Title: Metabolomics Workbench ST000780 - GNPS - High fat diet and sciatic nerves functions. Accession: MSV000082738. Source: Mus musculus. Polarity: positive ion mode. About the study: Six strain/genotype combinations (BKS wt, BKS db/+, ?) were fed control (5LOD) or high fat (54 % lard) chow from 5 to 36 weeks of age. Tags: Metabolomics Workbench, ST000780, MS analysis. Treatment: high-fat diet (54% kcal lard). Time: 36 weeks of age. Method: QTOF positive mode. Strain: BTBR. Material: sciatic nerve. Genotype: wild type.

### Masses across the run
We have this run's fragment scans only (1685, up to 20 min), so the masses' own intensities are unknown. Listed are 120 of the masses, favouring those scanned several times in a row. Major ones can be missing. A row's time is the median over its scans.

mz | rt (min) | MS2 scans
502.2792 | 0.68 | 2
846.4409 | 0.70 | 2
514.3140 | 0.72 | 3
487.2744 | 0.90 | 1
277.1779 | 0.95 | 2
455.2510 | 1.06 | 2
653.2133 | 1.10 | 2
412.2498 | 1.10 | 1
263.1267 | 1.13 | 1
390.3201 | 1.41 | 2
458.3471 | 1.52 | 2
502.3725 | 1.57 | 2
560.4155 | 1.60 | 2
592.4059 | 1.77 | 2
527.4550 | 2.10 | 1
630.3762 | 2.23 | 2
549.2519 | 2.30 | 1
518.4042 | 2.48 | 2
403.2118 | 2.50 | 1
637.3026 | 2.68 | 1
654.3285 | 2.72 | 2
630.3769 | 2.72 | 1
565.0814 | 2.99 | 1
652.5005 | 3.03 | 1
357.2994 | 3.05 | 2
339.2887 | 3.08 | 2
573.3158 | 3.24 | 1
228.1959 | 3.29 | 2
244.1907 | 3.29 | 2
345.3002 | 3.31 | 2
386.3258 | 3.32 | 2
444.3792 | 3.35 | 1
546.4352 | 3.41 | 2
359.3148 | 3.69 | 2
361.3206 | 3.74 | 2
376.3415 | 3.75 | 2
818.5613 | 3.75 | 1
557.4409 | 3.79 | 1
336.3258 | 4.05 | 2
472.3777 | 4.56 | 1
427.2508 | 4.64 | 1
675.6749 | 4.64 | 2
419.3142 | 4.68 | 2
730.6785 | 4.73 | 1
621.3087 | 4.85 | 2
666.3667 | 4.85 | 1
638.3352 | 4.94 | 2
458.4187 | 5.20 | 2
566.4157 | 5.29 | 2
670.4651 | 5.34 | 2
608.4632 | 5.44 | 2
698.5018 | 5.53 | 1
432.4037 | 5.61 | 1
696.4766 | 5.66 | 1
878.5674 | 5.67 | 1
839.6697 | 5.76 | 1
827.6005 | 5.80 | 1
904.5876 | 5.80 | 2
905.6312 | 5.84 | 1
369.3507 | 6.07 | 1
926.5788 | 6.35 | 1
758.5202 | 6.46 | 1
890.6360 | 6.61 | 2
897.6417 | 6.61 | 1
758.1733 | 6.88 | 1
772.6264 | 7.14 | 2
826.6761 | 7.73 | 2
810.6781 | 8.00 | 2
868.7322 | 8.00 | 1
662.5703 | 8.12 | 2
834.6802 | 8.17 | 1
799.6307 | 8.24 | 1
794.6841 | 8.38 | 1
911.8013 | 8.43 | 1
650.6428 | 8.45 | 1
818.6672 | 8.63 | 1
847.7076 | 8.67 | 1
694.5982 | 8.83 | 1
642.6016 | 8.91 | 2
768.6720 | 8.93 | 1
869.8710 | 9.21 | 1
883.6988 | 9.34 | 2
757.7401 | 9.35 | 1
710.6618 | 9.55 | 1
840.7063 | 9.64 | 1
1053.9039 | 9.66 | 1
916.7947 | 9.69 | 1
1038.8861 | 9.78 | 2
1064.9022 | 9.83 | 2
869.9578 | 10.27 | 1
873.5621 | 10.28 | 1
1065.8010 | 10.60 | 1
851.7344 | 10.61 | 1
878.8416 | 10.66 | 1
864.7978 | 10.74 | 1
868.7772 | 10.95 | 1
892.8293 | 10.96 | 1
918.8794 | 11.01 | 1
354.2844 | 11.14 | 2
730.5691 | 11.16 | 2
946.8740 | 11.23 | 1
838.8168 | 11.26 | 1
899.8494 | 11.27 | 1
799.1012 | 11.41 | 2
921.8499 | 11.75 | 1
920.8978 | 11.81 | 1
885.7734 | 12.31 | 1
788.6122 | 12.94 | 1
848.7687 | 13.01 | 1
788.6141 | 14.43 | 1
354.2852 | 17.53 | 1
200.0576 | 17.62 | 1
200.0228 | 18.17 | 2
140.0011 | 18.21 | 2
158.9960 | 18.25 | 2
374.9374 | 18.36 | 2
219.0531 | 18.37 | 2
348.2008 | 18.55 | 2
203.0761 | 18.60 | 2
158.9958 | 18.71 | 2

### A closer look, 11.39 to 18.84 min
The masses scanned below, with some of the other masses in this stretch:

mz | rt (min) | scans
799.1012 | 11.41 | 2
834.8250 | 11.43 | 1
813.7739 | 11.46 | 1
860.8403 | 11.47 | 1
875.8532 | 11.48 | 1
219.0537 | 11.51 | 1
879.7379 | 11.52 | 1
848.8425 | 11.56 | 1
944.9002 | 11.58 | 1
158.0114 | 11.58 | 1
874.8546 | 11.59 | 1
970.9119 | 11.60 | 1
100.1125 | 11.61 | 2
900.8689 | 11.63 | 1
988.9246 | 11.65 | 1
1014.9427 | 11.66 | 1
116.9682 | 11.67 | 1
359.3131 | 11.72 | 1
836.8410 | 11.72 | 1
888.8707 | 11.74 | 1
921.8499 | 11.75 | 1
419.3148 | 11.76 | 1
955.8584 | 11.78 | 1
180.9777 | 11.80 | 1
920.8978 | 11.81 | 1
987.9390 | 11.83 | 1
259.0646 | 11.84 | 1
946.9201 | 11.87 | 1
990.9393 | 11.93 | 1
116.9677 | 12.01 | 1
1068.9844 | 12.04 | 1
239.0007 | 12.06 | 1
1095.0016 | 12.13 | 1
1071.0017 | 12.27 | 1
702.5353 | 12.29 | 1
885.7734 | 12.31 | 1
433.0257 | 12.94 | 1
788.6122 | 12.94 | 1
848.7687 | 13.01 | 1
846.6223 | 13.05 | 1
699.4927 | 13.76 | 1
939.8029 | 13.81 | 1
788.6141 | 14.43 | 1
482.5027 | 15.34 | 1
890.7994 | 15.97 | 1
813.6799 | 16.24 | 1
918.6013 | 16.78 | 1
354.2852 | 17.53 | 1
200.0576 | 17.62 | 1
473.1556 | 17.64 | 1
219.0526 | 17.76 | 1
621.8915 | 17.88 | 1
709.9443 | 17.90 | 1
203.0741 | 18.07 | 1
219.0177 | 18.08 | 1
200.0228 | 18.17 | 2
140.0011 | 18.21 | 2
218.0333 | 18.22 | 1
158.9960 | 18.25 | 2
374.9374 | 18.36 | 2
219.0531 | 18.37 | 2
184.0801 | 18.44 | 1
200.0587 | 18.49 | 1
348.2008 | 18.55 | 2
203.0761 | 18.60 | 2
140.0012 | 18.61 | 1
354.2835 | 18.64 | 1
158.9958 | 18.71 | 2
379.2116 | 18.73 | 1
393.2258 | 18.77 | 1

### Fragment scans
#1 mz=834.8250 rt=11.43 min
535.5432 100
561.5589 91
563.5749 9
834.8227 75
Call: Best ion formula, uncertain: C54H108NO4+. Likely class: Fatty Acyls.
Assigned peaks: 535.5432 C36H71O2+; 561.5589 C38H73O2+; 563.5749 C38H75O2+; 834.8227 precursor

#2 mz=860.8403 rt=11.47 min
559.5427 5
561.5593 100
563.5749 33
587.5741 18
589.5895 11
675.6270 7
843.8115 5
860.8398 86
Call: Best ion formula, uncertain: C56H110NO4+.
Assigned peaks: 559.5427 C38H71O2+; 561.5593 C38H73O2+; 563.5749 C38H75O2+; 587.5741 C40H75O2+; 589.5895 C40H77O2+; 675.6270 C44H83O4+ (C12H27N lost); 843.8115 C56H107O4+ (NH3 lost); 860.8398 precursor

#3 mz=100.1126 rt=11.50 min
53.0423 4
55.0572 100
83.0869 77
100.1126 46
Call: The ion is C6H14N+.

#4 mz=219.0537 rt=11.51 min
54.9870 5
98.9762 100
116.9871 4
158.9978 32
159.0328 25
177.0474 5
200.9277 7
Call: Reads as metal adduct ion.

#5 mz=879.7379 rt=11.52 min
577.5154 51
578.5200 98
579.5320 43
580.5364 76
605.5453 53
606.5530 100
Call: Best ion formula, uncertain: C55H100NaO6+.
Assigned peaks: 577.5154 C35H70NaO4+; 605.5453 C37H74NaO4+

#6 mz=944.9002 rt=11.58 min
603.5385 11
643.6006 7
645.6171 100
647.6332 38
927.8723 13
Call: Best ion formula, uncertain: C61H118NO5+.
Assigned peaks: 603.5385 C39H71O4+; 643.6006 C43H79O3+; 645.6171 C43H81O3+; 647.6332 C43H83O3+; 927.8723 C61H115O5+ (NH3 lost)

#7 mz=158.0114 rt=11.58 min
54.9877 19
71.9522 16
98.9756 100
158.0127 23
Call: Reads as inorganic or metal-containing ion.

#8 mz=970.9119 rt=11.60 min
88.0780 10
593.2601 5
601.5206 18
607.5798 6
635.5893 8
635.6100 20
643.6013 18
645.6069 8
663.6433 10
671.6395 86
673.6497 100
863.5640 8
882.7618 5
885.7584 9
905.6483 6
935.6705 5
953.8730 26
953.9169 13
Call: Best ion formula, uncertain: C63H120NO5+.
Assigned peaks: 601.5206 C39H69O4+; 643.6013 C43H79O3+; 673.6497 C45H85O3+; 953.9169 C63H119NO4+•

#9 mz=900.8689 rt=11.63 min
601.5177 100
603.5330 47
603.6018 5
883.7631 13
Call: Best ion formula, uncertain: C59H114NO4+. This ion alone may not settle the call.

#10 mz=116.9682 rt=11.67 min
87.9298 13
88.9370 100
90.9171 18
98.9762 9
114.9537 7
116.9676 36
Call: Reads as inorganic or metal-containing ion.

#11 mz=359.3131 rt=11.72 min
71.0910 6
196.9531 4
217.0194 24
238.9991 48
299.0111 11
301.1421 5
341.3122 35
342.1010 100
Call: The ion is C21H43O4+.

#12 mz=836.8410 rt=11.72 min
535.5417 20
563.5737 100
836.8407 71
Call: Best ion formula, uncertain: C54H110NO4+. Likely class: Fatty Acyls.
Assigned peaks: 535.5417 C36H71O2+; 563.5737 C38H75O2+; 836.8407 precursor
Chance of each structure for C54H106O4 [M+NH4]+: octadecyl 12-octadecanoyloxyoctadecanoate, CCCCCCCCCCCCCCCCCCOC(=O)CCCCCCCCCCC(CCCCCC)OC(=O)CCCCCCCCCCCCCCCCC (7%); 16-methylheptadecyl 12-octadecanoyloxyoctadecanoate, CCCCCCCCCCCCCCCCCC(=O)OC(CCCCCC)CCCCCCCCCCC(=O)OCCCCCCCCCCCCCCCC(C)C (5%); other (88%)

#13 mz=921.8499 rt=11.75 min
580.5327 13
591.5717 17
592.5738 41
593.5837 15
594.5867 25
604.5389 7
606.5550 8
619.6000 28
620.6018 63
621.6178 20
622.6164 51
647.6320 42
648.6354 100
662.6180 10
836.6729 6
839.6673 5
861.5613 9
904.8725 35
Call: Best ion formula, uncertain: C57H113N2O6+. This ion alone may not settle the call.
Assigned peaks: 580.5327 C36H70NO4+; 591.5717 C39H75O3+; 593.5837 C39H77O3+; 619.6000 C41H79O3+; 620.6018 C40H78NO3+; 621.6178 C41H81O3+; 622.6164 C40H80NO3+; 647.6320 C43H83O3+

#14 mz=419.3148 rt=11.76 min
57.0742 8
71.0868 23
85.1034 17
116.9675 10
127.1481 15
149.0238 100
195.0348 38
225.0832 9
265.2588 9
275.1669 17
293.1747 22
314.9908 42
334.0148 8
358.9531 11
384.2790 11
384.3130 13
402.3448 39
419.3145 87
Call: Likely formula C26H42O4 ([M+H]+, ion C26H43O4+).

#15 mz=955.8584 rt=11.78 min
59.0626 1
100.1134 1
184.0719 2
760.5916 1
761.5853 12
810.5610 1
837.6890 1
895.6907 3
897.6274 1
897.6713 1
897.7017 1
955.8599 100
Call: Best ion formula, uncertain: C60H116NaO6+. This ion alone may not settle the call.

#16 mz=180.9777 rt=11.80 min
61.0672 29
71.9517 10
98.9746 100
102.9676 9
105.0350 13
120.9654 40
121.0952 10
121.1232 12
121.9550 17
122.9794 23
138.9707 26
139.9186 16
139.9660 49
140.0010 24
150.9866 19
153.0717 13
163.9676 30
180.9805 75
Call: Reads as inorganic or metal-containing ion. A better scan would help confirm this.

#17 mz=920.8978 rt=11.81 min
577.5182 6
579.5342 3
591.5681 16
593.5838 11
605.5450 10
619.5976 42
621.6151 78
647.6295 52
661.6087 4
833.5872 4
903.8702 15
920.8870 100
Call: Precursor loses NH3 to 903.8702. No formula scored well. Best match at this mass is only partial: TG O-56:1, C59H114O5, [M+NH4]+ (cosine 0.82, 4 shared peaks).

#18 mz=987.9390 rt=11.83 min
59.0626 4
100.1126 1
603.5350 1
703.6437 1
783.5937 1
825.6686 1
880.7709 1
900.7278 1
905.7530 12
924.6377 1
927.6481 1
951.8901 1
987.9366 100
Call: The ion is C63H123N2O5+. This ion alone may not settle the call.

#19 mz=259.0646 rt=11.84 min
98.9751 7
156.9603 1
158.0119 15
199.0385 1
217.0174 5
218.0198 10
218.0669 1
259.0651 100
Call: Likely iron adduct ion: FeC13H17NO+.

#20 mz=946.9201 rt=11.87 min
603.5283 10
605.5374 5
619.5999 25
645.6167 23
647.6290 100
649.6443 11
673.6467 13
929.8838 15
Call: The ion is C61H120NO5+.

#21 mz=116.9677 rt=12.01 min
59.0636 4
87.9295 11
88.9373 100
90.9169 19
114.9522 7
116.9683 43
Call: Reads as inorganic or metal-containing ion.

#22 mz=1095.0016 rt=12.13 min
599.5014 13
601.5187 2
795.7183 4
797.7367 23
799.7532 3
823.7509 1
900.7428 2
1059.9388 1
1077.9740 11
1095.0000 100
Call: Best ion formula, uncertain: C71H132NO6+.
Assigned peaks: 795.7183 C53H95O4+; 797.7367 C53H97O4+; 799.7532 C53H99O4+; 823.7509 C55H99O4+; 1077.9740 C71H129O6+ (NH3 lost); 1095.0000 precursor

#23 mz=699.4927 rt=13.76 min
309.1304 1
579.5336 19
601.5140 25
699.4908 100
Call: Likely formula C37H73O8P ([M+Na]+, ion C37H73NaO8P+). Likely class: Glycerophospholipids. A better scan would help confirm this.
Assigned peaks: 579.5336 C35H72NaO4+ (C2HO4P lost); 601.5140 C37H70NaO4+ (H3PO4 lost); 699.4908 precursor

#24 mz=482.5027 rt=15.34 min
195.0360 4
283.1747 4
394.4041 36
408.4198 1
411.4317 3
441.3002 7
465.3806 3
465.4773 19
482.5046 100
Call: Precursor loses NH3 to 465.4773. Ranked ion formulas (unconfirmed): C30H64N3O+, score 0.93. Top candidate: [M+H]+ of C30H63N3O. Under C30H64N3O+: fragments: 465.4773 C30H61N2O+, 411.4317 C26H55N2O+, 408.4198 C27H54NO+, 394.4041 C26H52NO+. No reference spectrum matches.

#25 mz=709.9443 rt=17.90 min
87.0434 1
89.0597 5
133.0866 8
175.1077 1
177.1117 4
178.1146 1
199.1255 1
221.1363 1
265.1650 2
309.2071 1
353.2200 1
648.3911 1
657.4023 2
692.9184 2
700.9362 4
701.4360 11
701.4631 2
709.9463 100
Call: Precursor loses NH3 to 692.9184. Small ions: 133.0866 C6H13O3+, 89.0597 C4H9O2+. Commonly read as 133.0866 (polyethylene glycol unit), 89.0597 (polyethylene glycol unit), though other structures fit. No formula scored well. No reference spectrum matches.

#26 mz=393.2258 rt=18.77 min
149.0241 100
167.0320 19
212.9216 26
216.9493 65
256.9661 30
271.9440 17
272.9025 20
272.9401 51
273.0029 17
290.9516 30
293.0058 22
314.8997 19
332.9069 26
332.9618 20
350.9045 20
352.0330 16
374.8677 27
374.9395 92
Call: Best ion formula, uncertain: C22H33O6+. Some main peaks are unassigned, so the spectrum may be mixed.

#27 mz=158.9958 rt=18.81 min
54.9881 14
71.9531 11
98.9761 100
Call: Reads as inorganic or metal-containing ion.

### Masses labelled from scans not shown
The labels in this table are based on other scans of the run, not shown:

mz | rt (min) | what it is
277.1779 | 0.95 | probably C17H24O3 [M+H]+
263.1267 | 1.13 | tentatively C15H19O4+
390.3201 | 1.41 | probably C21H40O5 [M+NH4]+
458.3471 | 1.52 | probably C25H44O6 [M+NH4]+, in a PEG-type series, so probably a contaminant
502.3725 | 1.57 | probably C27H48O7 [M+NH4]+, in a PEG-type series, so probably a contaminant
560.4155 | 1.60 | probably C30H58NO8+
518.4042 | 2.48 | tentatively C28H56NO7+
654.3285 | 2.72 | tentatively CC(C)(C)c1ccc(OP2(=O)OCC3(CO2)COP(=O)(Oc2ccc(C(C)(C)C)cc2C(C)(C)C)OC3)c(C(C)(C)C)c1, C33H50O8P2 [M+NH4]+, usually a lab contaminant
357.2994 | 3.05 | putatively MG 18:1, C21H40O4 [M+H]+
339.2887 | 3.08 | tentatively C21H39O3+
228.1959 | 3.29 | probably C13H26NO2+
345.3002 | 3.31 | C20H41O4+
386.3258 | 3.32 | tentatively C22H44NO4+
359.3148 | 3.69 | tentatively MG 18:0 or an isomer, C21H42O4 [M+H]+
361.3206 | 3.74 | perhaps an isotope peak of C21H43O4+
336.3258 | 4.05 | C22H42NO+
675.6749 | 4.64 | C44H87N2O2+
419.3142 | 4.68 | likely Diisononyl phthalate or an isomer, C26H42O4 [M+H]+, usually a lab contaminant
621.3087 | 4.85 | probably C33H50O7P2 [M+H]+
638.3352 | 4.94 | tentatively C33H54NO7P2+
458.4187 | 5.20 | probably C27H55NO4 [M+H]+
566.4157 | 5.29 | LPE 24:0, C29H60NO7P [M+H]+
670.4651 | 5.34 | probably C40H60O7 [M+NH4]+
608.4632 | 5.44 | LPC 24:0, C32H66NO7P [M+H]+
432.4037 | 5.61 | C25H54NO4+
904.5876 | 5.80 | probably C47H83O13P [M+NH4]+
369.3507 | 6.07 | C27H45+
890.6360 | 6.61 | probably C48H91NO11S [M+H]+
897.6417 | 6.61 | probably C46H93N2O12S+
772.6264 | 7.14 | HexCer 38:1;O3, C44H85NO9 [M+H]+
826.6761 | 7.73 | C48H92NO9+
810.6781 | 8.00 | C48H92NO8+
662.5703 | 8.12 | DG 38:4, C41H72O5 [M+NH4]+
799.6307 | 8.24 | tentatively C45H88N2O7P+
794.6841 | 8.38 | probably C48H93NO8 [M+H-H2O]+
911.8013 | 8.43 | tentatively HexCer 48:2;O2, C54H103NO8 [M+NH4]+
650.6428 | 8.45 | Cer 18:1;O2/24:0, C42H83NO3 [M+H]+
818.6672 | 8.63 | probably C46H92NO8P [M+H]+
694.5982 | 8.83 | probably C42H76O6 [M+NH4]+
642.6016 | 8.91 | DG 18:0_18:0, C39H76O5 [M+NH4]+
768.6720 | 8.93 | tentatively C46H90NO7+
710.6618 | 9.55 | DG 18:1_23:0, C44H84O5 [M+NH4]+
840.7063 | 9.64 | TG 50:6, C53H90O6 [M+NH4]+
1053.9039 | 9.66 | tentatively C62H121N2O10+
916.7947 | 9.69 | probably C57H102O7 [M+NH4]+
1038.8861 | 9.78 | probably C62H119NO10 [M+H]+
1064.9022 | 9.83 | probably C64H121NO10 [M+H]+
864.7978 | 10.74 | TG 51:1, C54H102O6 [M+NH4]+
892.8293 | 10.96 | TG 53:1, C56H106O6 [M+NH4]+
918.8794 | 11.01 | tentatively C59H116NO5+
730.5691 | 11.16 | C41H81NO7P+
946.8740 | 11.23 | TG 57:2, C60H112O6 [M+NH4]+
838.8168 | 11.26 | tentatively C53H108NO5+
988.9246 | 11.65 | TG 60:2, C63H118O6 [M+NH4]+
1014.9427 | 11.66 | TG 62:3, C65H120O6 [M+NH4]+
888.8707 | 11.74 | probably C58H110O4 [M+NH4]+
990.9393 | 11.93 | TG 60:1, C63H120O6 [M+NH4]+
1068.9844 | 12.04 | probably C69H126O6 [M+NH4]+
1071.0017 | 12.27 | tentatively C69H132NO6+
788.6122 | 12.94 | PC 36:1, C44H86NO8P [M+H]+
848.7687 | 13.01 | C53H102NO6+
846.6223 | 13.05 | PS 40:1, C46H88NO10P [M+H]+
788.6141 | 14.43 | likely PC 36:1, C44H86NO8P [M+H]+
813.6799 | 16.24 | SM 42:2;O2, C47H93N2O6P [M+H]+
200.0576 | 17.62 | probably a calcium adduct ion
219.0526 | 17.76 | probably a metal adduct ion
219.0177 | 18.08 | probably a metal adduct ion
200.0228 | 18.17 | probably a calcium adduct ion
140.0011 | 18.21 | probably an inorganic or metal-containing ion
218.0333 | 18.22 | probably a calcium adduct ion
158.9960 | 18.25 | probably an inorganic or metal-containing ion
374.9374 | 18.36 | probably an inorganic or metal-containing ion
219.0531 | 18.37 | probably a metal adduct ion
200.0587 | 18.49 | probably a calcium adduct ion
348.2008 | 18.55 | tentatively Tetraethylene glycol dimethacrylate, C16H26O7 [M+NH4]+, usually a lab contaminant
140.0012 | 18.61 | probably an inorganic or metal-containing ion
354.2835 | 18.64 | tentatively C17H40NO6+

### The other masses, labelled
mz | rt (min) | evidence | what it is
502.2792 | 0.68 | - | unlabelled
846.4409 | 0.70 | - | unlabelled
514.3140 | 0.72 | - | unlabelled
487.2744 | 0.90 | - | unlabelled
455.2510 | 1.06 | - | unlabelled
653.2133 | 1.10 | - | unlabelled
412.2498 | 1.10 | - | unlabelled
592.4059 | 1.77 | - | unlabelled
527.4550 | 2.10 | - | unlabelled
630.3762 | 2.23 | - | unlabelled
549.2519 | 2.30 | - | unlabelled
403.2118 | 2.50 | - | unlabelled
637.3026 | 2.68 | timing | probably [M+H]+ of the molecule that gives 654.3285 (C33H50O8P2), usually a lab contaminant
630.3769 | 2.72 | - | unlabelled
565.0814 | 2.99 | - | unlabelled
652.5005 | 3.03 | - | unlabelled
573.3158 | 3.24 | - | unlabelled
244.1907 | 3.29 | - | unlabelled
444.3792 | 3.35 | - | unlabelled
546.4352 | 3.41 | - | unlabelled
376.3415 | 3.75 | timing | probably [M+NH4]+ of the molecule that gives 359.3148 (tentatively MG 18:0 or an isomer)
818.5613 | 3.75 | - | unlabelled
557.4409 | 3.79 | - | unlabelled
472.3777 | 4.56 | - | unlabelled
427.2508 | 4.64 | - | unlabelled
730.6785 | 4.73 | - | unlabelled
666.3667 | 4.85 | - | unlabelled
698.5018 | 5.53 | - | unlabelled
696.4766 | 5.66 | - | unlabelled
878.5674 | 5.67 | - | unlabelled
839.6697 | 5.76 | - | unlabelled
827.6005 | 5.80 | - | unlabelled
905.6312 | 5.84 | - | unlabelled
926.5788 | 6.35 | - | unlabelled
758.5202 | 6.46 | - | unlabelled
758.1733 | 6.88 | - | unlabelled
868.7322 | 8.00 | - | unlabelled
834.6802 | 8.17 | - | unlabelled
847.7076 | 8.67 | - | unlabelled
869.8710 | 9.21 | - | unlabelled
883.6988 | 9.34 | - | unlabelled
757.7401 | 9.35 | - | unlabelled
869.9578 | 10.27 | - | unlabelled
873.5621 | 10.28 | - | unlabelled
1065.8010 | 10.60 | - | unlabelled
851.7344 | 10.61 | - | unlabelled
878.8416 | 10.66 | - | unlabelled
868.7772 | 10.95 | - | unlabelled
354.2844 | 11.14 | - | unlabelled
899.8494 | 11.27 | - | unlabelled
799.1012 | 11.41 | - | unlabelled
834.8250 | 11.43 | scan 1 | tentatively C54H108NO4+
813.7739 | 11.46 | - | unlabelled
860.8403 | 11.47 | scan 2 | tentatively C56H110NO4+
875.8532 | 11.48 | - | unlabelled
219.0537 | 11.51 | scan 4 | probably a metal adduct ion
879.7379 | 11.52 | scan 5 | tentatively C55H100NaO6+
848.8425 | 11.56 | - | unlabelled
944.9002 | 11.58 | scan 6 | tentatively C61H118NO5+
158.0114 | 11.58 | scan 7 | probably an inorganic or metal-containing ion
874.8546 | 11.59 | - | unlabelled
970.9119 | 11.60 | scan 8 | tentatively C63H120NO5+
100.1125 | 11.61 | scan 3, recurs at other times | probably C6H14N+ (perhaps background, or a peak's tail)
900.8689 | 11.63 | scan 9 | tentatively C59H114NO4+
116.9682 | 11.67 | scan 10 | probably an inorganic or metal-containing ion
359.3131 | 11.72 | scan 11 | probably C21H43O4+
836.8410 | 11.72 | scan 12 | tentatively C54H110NO4+
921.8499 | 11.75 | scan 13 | tentatively C57H113N2O6+
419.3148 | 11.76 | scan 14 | probably C26H42O4 [M+H]+
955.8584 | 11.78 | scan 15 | tentatively C60H116NaO6+
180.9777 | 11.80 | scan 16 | probably an inorganic or metal-containing ion
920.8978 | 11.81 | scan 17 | unlabelled
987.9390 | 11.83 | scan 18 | probably C63H123N2O5+
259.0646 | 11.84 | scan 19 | probably an iron adduct ion
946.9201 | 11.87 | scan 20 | probably C61H120NO5+
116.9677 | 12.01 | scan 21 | probably an inorganic or metal-containing ion
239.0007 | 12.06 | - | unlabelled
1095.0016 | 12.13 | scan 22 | tentatively C71H132NO6+
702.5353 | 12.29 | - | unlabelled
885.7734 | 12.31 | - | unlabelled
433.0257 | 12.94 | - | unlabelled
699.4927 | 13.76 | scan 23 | probably C37H73O8P [M+Na]+
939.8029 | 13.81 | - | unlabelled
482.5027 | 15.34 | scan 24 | unlabelled
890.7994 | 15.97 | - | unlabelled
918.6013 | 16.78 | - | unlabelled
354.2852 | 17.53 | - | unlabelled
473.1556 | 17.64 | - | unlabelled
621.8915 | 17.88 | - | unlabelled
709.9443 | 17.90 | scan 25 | unlabelled
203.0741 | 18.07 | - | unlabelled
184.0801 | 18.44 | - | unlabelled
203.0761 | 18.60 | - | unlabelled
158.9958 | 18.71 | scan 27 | probably an inorganic or metal-containing ion
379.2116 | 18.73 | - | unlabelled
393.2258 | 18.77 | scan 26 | tentatively C22H33O6+ (the spectrum may be mixed)

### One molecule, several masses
- At 2.72 min, 2 masses probably come from one molecule, tentatively CC(C)(C)c1ccc(OP2(=O)OCC3(CO2)COP(=O)(Oc2ccc(C(C)(C)C)cc2C(C)(C)C)OC3)c(C(C)(C)C)c1 (C33H50O8P2), usually a lab contaminant: 654.3285 [M+NH4]+ and 637.3026 [M+H]+.
- At 3.69 min, 2 masses probably come from one molecule, tentatively MG 18:0 or an isomer (C21H42O4): 359.3148 [M+H]+ and 376.3415 [M+NH4]+.